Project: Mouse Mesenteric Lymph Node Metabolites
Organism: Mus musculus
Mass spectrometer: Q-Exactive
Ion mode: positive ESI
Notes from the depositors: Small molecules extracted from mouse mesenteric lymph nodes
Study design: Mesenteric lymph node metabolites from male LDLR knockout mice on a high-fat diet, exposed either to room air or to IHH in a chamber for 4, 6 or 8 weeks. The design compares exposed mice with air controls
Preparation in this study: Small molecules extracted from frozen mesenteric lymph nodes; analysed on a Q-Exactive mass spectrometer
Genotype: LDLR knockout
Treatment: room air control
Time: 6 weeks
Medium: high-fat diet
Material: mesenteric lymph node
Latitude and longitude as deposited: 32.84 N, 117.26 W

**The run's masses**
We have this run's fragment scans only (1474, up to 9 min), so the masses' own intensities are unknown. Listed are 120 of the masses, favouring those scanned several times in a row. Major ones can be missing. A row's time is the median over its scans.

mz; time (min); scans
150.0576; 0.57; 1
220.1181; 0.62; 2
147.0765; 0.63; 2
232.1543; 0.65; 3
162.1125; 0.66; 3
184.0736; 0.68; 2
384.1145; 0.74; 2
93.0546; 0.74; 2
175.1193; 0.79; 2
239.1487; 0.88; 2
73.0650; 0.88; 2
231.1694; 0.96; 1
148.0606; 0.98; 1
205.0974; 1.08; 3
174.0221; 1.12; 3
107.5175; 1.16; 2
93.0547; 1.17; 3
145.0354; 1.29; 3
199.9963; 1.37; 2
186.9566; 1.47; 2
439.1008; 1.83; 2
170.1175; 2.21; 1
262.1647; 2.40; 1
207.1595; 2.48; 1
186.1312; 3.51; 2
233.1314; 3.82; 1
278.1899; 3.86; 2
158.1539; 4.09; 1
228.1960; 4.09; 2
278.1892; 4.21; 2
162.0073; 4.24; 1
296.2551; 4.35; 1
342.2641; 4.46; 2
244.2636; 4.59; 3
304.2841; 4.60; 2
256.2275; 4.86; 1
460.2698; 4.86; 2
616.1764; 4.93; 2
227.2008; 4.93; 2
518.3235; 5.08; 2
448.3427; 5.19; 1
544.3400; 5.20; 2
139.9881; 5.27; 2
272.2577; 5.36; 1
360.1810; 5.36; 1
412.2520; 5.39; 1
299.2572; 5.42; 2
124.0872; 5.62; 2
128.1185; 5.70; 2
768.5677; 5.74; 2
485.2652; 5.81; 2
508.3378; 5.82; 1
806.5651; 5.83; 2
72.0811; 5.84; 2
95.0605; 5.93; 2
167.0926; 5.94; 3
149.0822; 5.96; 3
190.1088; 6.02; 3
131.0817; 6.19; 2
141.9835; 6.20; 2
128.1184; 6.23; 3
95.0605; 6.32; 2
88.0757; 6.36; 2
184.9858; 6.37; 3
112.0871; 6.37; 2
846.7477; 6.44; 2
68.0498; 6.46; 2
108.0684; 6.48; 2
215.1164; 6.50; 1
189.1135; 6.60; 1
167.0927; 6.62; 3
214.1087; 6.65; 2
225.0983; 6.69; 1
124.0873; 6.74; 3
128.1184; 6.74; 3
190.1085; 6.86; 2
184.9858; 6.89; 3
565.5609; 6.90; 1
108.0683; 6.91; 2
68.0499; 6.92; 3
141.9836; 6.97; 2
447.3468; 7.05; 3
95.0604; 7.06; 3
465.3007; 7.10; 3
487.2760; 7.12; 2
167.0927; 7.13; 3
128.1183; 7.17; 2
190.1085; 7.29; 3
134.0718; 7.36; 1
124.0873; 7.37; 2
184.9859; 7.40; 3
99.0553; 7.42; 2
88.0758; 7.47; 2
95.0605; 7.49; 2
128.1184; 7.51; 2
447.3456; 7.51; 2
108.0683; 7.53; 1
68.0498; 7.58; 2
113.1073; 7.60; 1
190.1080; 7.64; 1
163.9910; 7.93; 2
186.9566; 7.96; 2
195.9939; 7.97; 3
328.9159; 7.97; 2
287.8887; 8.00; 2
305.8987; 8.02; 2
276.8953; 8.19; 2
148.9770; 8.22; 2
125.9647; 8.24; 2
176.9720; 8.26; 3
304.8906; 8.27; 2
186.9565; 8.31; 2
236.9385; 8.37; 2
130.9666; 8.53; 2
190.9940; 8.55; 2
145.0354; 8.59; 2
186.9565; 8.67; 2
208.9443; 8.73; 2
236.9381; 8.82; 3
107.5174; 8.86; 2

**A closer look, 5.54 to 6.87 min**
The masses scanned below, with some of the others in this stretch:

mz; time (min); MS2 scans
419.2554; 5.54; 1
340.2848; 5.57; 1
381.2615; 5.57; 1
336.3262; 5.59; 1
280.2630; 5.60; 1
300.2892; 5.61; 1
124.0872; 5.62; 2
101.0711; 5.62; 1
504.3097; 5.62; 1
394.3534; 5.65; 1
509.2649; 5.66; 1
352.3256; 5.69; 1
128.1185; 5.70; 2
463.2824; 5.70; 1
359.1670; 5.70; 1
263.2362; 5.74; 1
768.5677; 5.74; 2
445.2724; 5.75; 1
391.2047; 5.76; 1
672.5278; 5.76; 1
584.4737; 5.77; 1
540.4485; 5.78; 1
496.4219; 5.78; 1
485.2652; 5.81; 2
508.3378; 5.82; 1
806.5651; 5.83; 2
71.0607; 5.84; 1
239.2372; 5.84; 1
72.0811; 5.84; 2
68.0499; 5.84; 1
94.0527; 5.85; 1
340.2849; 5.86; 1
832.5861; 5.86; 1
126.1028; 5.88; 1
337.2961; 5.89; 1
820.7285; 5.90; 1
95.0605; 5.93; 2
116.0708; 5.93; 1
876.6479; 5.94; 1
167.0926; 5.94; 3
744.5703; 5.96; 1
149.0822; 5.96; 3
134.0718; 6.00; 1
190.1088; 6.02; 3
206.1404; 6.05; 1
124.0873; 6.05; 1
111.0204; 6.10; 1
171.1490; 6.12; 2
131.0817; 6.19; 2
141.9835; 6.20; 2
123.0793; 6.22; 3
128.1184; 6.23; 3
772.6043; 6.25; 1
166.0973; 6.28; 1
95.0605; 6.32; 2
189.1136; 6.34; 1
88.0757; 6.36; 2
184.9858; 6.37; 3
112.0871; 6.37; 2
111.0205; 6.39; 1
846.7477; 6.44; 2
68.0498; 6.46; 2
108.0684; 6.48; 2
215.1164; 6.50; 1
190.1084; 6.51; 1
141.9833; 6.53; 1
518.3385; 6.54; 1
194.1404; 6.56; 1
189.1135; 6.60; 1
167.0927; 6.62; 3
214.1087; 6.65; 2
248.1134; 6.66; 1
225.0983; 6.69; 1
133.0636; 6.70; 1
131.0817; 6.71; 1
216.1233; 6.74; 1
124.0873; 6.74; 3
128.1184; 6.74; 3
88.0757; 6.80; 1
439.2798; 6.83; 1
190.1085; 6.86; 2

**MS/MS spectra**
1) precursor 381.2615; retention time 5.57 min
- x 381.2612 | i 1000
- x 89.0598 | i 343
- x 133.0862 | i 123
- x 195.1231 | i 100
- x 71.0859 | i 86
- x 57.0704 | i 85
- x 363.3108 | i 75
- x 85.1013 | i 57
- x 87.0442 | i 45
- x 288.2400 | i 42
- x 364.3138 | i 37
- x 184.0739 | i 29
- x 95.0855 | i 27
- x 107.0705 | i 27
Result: C20H38NaO5+; most likely C20H38O5 as [M+Na]+. No structure assigned. A better scan would help confirm this. Confidence 0.91.
Peaks: m/z 381.2612 C20H38NaO5+ precursor | m/z 195.1231 C8H19O5+ | m/z 107.0705 C4H11O3+ | m/z 95.0855 C7H11+ | m/z 87.0442 C4H7O2+ | m/z 85.1013 C6H13+ | m/z 71.0859 C5H11+ | m/z 57.0704 C4H9+

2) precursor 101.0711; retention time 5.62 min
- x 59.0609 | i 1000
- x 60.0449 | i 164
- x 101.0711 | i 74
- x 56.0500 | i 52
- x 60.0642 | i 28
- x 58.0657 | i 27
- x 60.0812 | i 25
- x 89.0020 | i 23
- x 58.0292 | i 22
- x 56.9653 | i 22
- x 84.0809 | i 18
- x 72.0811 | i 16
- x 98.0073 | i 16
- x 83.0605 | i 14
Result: C4H9N2O+; most likely C4H8N2O as [M+H]+. No structure assigned. Confidence 0.80.
Peaks: m/z 101.0711 C4H9N2O+ precursor | m/z 60.0449 C2H6NO+ (loss of C2H3N) | m/z 59.0609 C2H7N2+ (loss of C2H2O) | m/z 56.0500 C3H6N+ (loss of CH3NO)

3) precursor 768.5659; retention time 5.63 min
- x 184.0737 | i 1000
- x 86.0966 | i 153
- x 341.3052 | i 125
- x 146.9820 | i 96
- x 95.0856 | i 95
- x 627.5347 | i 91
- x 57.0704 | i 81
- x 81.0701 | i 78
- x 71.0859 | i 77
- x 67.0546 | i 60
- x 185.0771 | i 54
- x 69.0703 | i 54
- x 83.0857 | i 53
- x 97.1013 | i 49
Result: Low-mass fragments fit 95.0856 C7H11+, 86.0966 C5H12N+, 83.0857 C6H11+, 81.0701 C6H9+, 71.0859 C5H11+, 69.0703 C5H9+, 67.0546 C5H7+, 57.0704 C4H9+.

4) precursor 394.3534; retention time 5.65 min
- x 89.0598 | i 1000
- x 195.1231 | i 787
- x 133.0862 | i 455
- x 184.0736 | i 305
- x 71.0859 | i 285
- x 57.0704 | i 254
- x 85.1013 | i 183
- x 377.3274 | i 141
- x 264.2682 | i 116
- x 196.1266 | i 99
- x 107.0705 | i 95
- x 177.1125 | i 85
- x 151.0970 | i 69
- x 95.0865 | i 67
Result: Losses from the precursor: NH3 to 377.3274. Low-mass fragments fit 107.0705 C4H11O3+, 95.0865 C7H11+, 89.0598 C4H9O2+, 85.1013 C6H13+, 71.0859 C5H11+, 57.0704 C4H9+.

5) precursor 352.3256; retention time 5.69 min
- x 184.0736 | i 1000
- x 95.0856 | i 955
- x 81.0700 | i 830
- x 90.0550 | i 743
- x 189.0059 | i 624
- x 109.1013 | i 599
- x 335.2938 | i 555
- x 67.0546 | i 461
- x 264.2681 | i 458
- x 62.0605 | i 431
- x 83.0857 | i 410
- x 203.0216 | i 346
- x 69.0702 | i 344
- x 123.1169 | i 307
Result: Low-mass fragments fit 123.1169 C9H15+, 109.1013 C8H13+, 95.0856 C7H11+, 90.0550 C3H8NO2+, 83.0857 C6H11+, 81.0700 C6H9+, 69.0702 C5H9+, 67.0546 C5H7+, 62.0605 C2H8NO+.

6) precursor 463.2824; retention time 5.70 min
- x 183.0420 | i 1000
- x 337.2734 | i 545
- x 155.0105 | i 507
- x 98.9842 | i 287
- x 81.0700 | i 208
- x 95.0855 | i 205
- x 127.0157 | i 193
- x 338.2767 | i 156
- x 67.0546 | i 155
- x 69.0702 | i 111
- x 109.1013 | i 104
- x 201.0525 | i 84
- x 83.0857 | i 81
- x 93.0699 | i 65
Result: [M+H]+ of C23H43O7P; a weak lead is CCCCCC=CCC=CCCCCCCCC(=O)OCC(O)COP(=O)(O)OCC or something close to it. Confidence 0.61. Likely class: Glycerophospholipids.
Peaks: m/z 337.2734 C21H37O3+ | m/z 201.0525 C5H14O6P+ | m/z 183.0420 C5H12O5P+ | m/z 155.0105 C3H8O5P+ | m/z 127.0157 C2H8O4P+ | m/z 109.1013 C8H13+ | m/z 98.9842 H4O4P+ | m/z 95.0855 C7H11+ | m/z 93.0699 C7H9+ | m/z 83.0857 C6H11+ | m/z 81.0700 C6H9+ | m/z 69.0702 C5H9+ | m/z 67.0546 C5H7+

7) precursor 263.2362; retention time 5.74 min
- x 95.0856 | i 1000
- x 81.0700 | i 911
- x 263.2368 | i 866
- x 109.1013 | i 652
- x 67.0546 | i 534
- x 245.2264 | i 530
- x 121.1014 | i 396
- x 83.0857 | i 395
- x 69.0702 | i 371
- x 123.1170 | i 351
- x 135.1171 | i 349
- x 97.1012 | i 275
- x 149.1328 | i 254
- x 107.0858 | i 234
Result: Composition C18H31O+; not identified further. Confidence 1.00. Likely class: Fatty Acyls.
Peaks: m/z 263.2368 C18H31O+ precursor | m/z 245.2264 C18H29+ (loss of H2O) | m/z 149.1328 C11H17+ | m/z 135.1171 C10H15+ | m/z 123.1170 C9H15+ | m/z 121.1014 C9H13+ | m/z 109.1013 C8H13+ | m/z 107.0858 C8H11+ | m/z 97.1012 C7H13+ | m/z 95.0856 C7H11+ | m/z 83.0857 C6H11+ | m/z 81.0700 C6H9+ | m/z 69.0702 C5H9+ | m/z 67.0546 C5H7+

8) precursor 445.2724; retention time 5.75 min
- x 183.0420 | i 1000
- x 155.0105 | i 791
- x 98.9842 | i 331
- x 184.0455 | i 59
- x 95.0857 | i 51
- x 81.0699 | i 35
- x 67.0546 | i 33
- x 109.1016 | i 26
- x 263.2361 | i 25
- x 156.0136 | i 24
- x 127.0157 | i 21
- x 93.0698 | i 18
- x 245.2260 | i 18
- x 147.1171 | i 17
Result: Comes out with scan 6, and together they fit one molecule, C23H43O7P, as [M+H]+ there and [M+H-H2O]+ here. The ion is then C23H42O6P+.
Peaks: m/z 183.0420 C5H12O5P+ | m/z 155.0105 C3H8O5P+ | m/z 98.9842 H4O4P+ | m/z 95.0857 C7H11+

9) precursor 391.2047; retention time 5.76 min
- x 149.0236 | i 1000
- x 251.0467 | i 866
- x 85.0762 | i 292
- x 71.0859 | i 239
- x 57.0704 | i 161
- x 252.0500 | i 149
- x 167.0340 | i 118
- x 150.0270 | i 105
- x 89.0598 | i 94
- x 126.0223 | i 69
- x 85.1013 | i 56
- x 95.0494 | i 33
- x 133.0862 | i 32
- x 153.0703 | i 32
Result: [M+H]+ of C22H31O4P, probably Isodecyl diphenyl phosphate, CC(C)CCCCCCCOP(=O)(Oc1ccccc1)Oc1ccccc1.

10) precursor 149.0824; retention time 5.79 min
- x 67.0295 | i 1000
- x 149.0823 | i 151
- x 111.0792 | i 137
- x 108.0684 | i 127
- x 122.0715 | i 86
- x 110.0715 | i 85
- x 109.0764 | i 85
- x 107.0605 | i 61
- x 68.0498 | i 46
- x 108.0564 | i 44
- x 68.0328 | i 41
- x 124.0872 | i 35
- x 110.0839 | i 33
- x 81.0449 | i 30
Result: C7H9N4+; most likely C7H8N4 as [M+H]+. No structure assigned. Confidence 0.79.
Peaks: m/z 149.0823 C7H9N4+ precursor | m/z 122.0715 C6H8N3+ (loss of HCN) | m/z 110.0715 C5H8N3+ (loss of C2HN) | m/z 109.0764 C6H9N2+ (loss of CN2) | m/z 108.0684 C6H8N2+• | m/z 108.0564 C5H6N3+ (loss of C2H3N) | m/z 107.0605 C6H7N2+ (loss of CH2N2) | m/z 68.0498 C4H6N+ (loss of C3H3N3) | m/z 67.0295 C3H3N2+ (loss of C4H6N2)
Possible structures for C7H8N4 [M+H]+ (probability): 0.22 (2,6-dimethylpyrimidin-4-yl)cyanamide, Cc1cc(NC#N)nc(C)n1 | 0.14 (4,6-Dimethylpyrimidin-2-yl)cyanamide, Cc1cc(C)nc(NC#N)n1 | 0.10 5,7-dimethyl-[1,2,4]triazolo[1,5-a]pyrimidine, Cc1cc(C)n2ncnc2n1 | 0.54 not listed

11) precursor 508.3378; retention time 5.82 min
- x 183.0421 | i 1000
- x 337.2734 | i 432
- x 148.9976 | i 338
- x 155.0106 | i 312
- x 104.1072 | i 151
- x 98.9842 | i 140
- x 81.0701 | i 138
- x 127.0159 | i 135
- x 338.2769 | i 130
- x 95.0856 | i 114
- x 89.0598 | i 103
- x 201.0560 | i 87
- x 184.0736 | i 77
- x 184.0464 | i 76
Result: A weak lead: LPE 20:1, C25H50NO7P, [M+H]+. Confidence 0.59.
Peaks: m/z 337.2734 C21H37O3+ | m/z 201.0560 C12H9O3+ | m/z 184.0736 C5H15NO4P+ | m/z 183.0421 C5H12O5P+ | m/z 155.0106 C3H8O5P+ | m/z 127.0159 C2H8O4P+ | m/z 104.1072 C5H14NO+ | m/z 98.9842 H4O4P+ | m/z 95.0856 C7H11+ | m/z 81.0701 C6H9+

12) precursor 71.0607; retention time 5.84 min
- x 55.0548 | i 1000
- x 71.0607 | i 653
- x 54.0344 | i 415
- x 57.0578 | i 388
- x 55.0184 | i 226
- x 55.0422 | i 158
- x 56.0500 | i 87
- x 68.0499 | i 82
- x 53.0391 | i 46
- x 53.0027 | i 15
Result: C3H7N2+; most likely C3H6N2 as [M+H]+. No structure assigned.

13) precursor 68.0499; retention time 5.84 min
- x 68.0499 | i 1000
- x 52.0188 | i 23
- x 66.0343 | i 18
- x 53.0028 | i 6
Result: C4H6N+; most likely C4H5N as [M+H]+. No structure assigned.

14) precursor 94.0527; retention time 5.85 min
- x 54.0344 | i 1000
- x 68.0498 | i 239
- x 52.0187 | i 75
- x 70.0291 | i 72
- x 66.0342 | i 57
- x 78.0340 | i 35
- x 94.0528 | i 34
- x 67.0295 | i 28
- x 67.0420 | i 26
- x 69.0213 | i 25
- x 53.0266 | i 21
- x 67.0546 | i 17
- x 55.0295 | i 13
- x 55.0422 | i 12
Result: Low-mass fragments fit 66.0342 C4H4N+, 54.0344 C3H4N+, 52.0187 C3H2N+.

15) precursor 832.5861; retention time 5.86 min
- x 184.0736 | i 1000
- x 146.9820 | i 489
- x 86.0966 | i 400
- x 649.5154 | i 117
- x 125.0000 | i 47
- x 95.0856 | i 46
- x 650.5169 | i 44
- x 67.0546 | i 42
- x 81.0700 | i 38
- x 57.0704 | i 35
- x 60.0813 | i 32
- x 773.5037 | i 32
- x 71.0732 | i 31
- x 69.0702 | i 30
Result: Ion formula probably C46H84NNaO8P+. Confidence 0.81. Likely class: Glycerophospholipids.
Peaks: m/z 146.9820 C2H5NaO4P+ | m/z 95.0856 C7H11+ | m/z 86.0966 C5H12N+ | m/z 67.0546 C5H7+

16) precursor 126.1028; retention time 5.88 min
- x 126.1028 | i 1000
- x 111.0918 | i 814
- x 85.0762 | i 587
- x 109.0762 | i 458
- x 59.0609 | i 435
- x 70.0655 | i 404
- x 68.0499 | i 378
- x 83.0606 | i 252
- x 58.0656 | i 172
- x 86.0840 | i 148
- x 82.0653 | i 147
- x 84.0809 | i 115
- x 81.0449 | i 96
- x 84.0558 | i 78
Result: Composition C6H12N3+; not identified further. Confidence 1.00.
Peaks: m/z 126.1028 C6H12N3+ precursor | m/z 109.0762 C6H9N2+ (loss of NH3) | m/z 85.0762 C4H9N2+ (loss of C2H3N) | m/z 84.0809 C5H10N+ (loss of CH2N2) | m/z 84.0558 C3H6N3+ (loss of C3H6) | m/z 83.0606 C4H7N2+ (loss of C2H5N) | m/z 82.0653 C5H8N+ (loss of CH4N2) | m/z 81.0449 C4H5N2+ (loss of C2H7N) | m/z 70.0655 C4H8N+ (loss of C2H4N2) | m/z 68.0499 C4H6N+ (loss of C2H6N2) | m/z 59.0609 C2H7N2+ (loss of C4H5N) | m/z 58.0656 C3H8N+ (loss of C3H4N2)

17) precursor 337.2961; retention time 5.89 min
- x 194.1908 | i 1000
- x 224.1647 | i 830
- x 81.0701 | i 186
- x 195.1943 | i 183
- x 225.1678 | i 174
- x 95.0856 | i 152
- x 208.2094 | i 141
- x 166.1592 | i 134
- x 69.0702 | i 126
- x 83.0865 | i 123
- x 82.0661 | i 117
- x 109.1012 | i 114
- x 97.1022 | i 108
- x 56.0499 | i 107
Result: Low-mass fragments fit 166.1592 C11H20N+, 109.1012 C8H13+, 97.1022 C7H13+, 95.0856 C7H11+, 83.0865 C6H11+, 82.0661 C5H8N+, 81.0701 C6H9+, 69.0702 C5H9+, 56.0499 C3H6N+. Ranked ion formulas (unconfirmed): C19H37N4O+ 0.17.

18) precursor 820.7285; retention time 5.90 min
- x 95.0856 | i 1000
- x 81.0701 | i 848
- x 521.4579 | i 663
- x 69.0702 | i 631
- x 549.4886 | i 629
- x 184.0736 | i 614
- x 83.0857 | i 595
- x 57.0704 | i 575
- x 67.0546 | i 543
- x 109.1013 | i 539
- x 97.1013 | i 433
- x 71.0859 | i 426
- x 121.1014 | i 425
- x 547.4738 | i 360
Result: Low-mass fragments fit 121.1014 C9H13+, 109.1013 C8H13+, 97.1013 C7H13+, 95.0856 C7H11+, 83.0857 C6H11+, 81.0701 C6H9+, 71.0859 C5H11+, 69.0702 C5H9+, 67.0546 C5H7+, 57.0704 C4H9+.

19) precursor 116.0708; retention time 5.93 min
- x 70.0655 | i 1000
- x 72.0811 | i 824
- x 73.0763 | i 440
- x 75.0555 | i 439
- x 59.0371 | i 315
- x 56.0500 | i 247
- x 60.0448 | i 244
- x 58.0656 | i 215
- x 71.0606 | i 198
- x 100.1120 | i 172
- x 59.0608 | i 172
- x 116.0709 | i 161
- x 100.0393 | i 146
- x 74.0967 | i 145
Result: [M+H]+ of C5H9NO2, probably Proline, O=C(O)C1CCCN1. Confidence 0.71.
Peaks: m/z 116.0709 C5H10NO2+ precursor | m/z 100.0393 C4H6NO2+ (loss of CH4) | m/z 72.0811 C4H10N+ (loss of CO2) | m/z 70.0655 C4H8N+ pyrrolinium (proline/pyrrolidine immonium) | m/z 60.0448 C2H6NO+ (loss of C3H4O) | m/z 58.0656 C3H8N+ (loss of C2H2O2) | m/z 56.0500 C3H6N+ (loss of C2H4O2)
Possible structures for C5H9NO2 [M+H]+ (probability): 0.71 Proline, O=C(O)C1CCCN1 | 0.05 2-(prop-1-enylamino)acetic acid, CC=CNCC(=O)O | 0.24 not listed

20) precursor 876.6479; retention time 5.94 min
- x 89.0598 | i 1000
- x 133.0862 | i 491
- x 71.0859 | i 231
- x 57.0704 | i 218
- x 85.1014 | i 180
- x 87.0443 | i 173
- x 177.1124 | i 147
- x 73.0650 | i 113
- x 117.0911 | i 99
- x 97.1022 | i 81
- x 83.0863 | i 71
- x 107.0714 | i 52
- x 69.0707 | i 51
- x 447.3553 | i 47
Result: Low-mass fragments fit 97.1022 C7H13+, 89.0598 C4H9O2+, 87.0443 C4H7O2+, 85.1014 C6H13+, 83.0863 C6H11+, 71.0859 C5H11+, 69.0707 C5H9+, 57.0704 C4H9+.

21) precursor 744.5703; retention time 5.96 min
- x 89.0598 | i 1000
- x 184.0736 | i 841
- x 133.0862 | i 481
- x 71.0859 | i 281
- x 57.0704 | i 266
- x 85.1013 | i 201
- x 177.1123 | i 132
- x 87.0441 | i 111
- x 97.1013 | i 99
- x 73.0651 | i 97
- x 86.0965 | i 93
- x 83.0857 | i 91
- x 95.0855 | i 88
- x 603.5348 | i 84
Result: Low-mass fragments fit 97.1013 C7H13+, 95.0855 C7H11+, 89.0598 C4H9O2+, 87.0441 C4H7O2+, 86.0965 C5H12N+, 85.1013 C6H13+, 83.0857 C6H11+, 71.0859 C5H11+, 57.0704 C4H9+.

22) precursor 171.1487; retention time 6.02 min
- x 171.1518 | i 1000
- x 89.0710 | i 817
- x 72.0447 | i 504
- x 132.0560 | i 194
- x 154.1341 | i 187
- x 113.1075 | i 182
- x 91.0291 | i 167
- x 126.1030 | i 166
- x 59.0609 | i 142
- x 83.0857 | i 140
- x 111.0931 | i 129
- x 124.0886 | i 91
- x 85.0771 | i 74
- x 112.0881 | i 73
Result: Low-mass fragments fit 113.1075 C6H13N2+, 89.0710 C3H9N2O+, 85.0771 C4H9N2+, 83.0857 C6H11+, 72.0447 C3H6NO+, 59.0609 C2H7N2+. Ranked ion formulas (unconfirmed): C9H19N2O+ 0.49.

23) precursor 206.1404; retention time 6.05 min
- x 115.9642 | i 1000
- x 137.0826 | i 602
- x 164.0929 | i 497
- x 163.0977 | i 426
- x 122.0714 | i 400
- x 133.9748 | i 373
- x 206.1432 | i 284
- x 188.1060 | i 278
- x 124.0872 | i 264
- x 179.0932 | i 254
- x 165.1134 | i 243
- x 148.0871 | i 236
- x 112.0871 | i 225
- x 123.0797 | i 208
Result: Ion formula probably C10H16N5+. Confidence 0.68.
Peaks: m/z 188.1060 C10H12N4+• | m/z 165.1134 C8H13N4+ (loss of C2H3N) | m/z 164.0929 C7H10N5+ (loss of C3H6) | m/z 163.0977 C8H11N4+ (loss of C2H5N) | m/z 148.0871 C8H10N3+ (loss of C2H6N2) | m/z 137.0826 C6H9N4+ (loss of C4H7N) | m/z 124.0872 C6H10N3+ (loss of C4H6N2) | m/z 123.0797 C6H9N3+• | m/z 122.0714 C6H8N3+ (loss of C4H8N2) | m/z 112.0871 C5H10N3+ (loss of C5H6N2)

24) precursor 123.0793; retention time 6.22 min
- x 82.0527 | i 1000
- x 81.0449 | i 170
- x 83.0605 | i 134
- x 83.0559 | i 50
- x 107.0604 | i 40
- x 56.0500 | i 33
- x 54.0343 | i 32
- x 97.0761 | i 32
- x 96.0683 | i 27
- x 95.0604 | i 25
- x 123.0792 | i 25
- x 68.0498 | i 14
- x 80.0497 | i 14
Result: Low-mass fragments fit 83.0605 C4H7N2+, 81.0449 C4H5N2+.

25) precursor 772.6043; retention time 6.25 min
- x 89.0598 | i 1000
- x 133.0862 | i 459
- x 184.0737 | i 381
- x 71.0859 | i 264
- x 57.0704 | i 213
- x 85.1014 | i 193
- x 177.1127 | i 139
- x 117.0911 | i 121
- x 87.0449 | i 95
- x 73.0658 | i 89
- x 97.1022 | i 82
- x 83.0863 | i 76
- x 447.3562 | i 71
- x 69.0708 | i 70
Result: Low-mass fragments fit 97.1022 C7H13+, 89.0598 C4H9O2+, 87.0449 C4H7O2+, 85.1014 C6H13+, 83.0863 C6H11+, 73.0658 C4H9O+, 71.0859 C5H11+, 69.0708 C5H9+, 57.0704 C4H9+.

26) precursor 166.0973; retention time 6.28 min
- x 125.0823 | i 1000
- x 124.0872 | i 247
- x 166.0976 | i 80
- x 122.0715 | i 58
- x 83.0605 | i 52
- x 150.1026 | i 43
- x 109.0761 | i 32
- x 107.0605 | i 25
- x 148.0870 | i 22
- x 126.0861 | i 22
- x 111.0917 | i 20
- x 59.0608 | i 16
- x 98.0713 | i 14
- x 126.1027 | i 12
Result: Ion formula probably C8H12N3O+. This spectrum alone may not be enough to confirm it.

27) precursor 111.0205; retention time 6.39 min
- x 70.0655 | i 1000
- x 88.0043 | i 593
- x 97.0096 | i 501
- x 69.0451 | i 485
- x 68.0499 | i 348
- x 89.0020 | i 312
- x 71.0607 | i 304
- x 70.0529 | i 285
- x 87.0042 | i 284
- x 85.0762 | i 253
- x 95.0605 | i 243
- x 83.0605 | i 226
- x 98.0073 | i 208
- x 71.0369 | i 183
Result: No confident match or formula.

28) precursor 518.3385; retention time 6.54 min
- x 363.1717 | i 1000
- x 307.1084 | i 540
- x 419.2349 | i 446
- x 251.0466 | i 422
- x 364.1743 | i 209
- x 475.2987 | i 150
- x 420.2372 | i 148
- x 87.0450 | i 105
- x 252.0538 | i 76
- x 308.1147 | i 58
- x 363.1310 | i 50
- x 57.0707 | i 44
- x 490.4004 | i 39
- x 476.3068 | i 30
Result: Ion formula probably C30H49NO4P+. Confidence 0.70.
Peaks: m/z 475.2987 C28H44O4P+ (loss of C2H5N) | m/z 419.2349 C24H36O4P+ (loss of C6H13N) | m/z 363.1717 C20H28O4P+ | m/z 307.1084 C16H20O4P+ | m/z 251.0466 C12H12O4P+ | m/z 57.0707 C4H9+

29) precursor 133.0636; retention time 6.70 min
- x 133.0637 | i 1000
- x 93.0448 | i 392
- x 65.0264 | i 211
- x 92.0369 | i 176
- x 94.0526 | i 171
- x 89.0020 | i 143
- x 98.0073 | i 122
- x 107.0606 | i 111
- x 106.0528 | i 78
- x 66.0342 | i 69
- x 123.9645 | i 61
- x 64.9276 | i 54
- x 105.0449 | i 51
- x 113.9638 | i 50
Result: Losses from the precursor: HCN to 106.0528. Low-mass fragments fit 105.0449 C6H5N2+, 93.0448 C5H5N2+, 66.0342 C4H4N+.

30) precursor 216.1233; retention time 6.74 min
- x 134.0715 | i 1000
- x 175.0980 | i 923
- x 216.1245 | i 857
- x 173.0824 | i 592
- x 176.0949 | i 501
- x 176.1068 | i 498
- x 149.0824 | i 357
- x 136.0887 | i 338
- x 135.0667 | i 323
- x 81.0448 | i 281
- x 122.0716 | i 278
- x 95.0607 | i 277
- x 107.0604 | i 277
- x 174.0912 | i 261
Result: Low-mass fragments fit 107.0604 C6H7N2+, 95.0607 C5H7N2+, 81.0448 C4H5N2+.

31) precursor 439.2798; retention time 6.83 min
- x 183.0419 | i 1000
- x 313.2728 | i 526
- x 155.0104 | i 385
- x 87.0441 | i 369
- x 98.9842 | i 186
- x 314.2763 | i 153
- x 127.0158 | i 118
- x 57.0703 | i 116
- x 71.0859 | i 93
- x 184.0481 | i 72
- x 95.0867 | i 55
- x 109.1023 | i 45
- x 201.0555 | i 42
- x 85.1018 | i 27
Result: [M+H]+ of C21H43O7P; a weak lead is CCCCCCCCCCCCCCCC(=O)OCC(O)COP(=O)(O)OCC or something close to it. Confidence 0.66. Likely class: Glycerophospholipids.
Peaks: m/z 313.2728 C19H37O3+ | m/z 183.0419 C5H12O5P+ | m/z 155.0104 C3H8O5P+ | m/z 127.0158 C2H8O4P+ | m/z 109.1023 C8H13+ | m/z 98.9842 H4O4P+ | m/z 95.0867 C7H11+ | m/z 87.0441 C4H7O2+ | m/z 71.0859 C5H11+ | m/z 57.0703 C4H9+

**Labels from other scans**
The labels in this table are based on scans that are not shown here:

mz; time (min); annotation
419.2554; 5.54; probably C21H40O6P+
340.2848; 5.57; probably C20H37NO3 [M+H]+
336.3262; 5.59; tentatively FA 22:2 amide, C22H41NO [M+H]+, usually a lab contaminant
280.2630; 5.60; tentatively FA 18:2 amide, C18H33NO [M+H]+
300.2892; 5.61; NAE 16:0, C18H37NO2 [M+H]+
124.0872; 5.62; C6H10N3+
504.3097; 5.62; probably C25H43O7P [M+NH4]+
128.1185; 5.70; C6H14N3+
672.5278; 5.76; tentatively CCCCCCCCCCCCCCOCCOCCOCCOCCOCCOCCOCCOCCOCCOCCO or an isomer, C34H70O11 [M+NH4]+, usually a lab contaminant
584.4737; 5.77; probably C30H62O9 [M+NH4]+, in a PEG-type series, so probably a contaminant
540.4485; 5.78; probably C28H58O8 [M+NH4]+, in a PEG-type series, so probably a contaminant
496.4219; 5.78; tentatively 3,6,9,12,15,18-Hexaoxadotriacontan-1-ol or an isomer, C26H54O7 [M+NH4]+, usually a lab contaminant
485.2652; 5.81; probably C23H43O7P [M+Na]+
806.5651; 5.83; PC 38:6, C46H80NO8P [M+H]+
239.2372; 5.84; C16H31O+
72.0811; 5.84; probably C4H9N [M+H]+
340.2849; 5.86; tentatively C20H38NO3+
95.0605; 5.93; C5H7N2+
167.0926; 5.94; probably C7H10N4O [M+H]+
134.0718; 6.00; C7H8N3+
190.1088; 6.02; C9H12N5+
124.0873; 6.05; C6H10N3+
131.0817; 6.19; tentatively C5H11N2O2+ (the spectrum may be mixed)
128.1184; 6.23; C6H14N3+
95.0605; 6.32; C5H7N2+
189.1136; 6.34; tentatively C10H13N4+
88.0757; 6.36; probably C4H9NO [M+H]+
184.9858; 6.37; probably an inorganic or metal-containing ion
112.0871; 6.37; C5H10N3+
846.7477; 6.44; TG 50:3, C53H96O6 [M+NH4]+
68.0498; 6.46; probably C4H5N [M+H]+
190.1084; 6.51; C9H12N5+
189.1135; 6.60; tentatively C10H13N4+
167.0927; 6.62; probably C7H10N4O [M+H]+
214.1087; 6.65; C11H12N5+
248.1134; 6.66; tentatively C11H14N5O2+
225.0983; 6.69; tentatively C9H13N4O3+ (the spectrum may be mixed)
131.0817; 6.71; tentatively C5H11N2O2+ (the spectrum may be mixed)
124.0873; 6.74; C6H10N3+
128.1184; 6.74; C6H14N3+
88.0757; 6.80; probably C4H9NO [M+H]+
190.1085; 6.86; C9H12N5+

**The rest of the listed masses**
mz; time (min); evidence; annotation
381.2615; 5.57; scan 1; probably C20H38O5 [M+Na]+
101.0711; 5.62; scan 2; probably C4H8N2O [M+H]+
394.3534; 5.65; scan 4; unassigned
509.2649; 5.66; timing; probably [M+Na]+ of the molecule that gives 504.3097 (C25H43O7P)
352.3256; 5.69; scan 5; unassigned
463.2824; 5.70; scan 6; tentatively CCCCCC=CCC=CCCCCCCCC(=O)OCC(O)COP(=O)(O)OCC or an isomer, C23H43O7P [M+H]+
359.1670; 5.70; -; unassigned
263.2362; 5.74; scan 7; C18H31O+
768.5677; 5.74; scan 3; unassigned
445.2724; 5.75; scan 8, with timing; probably [M+H-H2O]+ of the molecule that gives 463.2824 (tentatively CCCCCC=CCC=CCCCCCCCC(=O)OCC(O)COP(=O)(O)OCC or an isomer)
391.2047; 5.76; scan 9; likely Isodecyl diphenyl phosphate, C22H31O4P [M+H]+, usually a lab contaminant
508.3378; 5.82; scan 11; tentatively LPE 20:1, C25H50NO7P [M+H]+
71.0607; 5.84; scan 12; probably C3H6N2 [M+H]+
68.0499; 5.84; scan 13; probably C4H5N [M+H]+
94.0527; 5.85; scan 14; unassigned
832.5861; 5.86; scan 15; tentatively C46H84NNaO8P+
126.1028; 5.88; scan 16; C6H12N3+
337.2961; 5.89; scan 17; unassigned
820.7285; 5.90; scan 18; unassigned
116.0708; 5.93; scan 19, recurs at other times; likely Proline, C5H9NO2 [M+H]+ (perhaps background, or a peak's tail)
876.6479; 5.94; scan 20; unassigned
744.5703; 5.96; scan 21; unassigned
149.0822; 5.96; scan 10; probably C7H8N4 [M+H]+
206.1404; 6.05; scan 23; tentatively C10H16N5+
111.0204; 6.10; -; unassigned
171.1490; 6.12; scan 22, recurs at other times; unassigned (perhaps background, or a peak's tail)
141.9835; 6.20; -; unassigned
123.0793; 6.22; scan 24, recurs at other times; unassigned (perhaps background, or a peak's tail)
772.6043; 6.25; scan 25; unassigned
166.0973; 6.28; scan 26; tentatively C8H12N3O+
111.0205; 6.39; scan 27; unassigned
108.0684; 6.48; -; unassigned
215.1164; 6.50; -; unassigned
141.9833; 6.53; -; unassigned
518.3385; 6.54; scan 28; tentatively C30H49NO4P+
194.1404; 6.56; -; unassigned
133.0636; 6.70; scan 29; unassigned
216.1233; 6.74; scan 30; unassigned
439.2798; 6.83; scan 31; tentatively CCCCCCCCCCCCCCCC(=O)OCC(O)COP(=O)(O)OCC or an isomer, C21H43O7P [M+H]+

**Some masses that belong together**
- At 5.62 min, 2 masses probably come from one molecule, C25H43O7P: 504.3097 [M+NH4]+ and 509.2649 [M+Na]+.
- At 5.70 min, 2 masses probably come from one molecule, tentatively CCCCCC=CCC=CCCCCCCCC(=O)OCC(O)COP(=O)(O)OCC or an isomer (C23H43O7P): 463.2824 [M+H]+ and 445.2724 [M+H-H2O]+.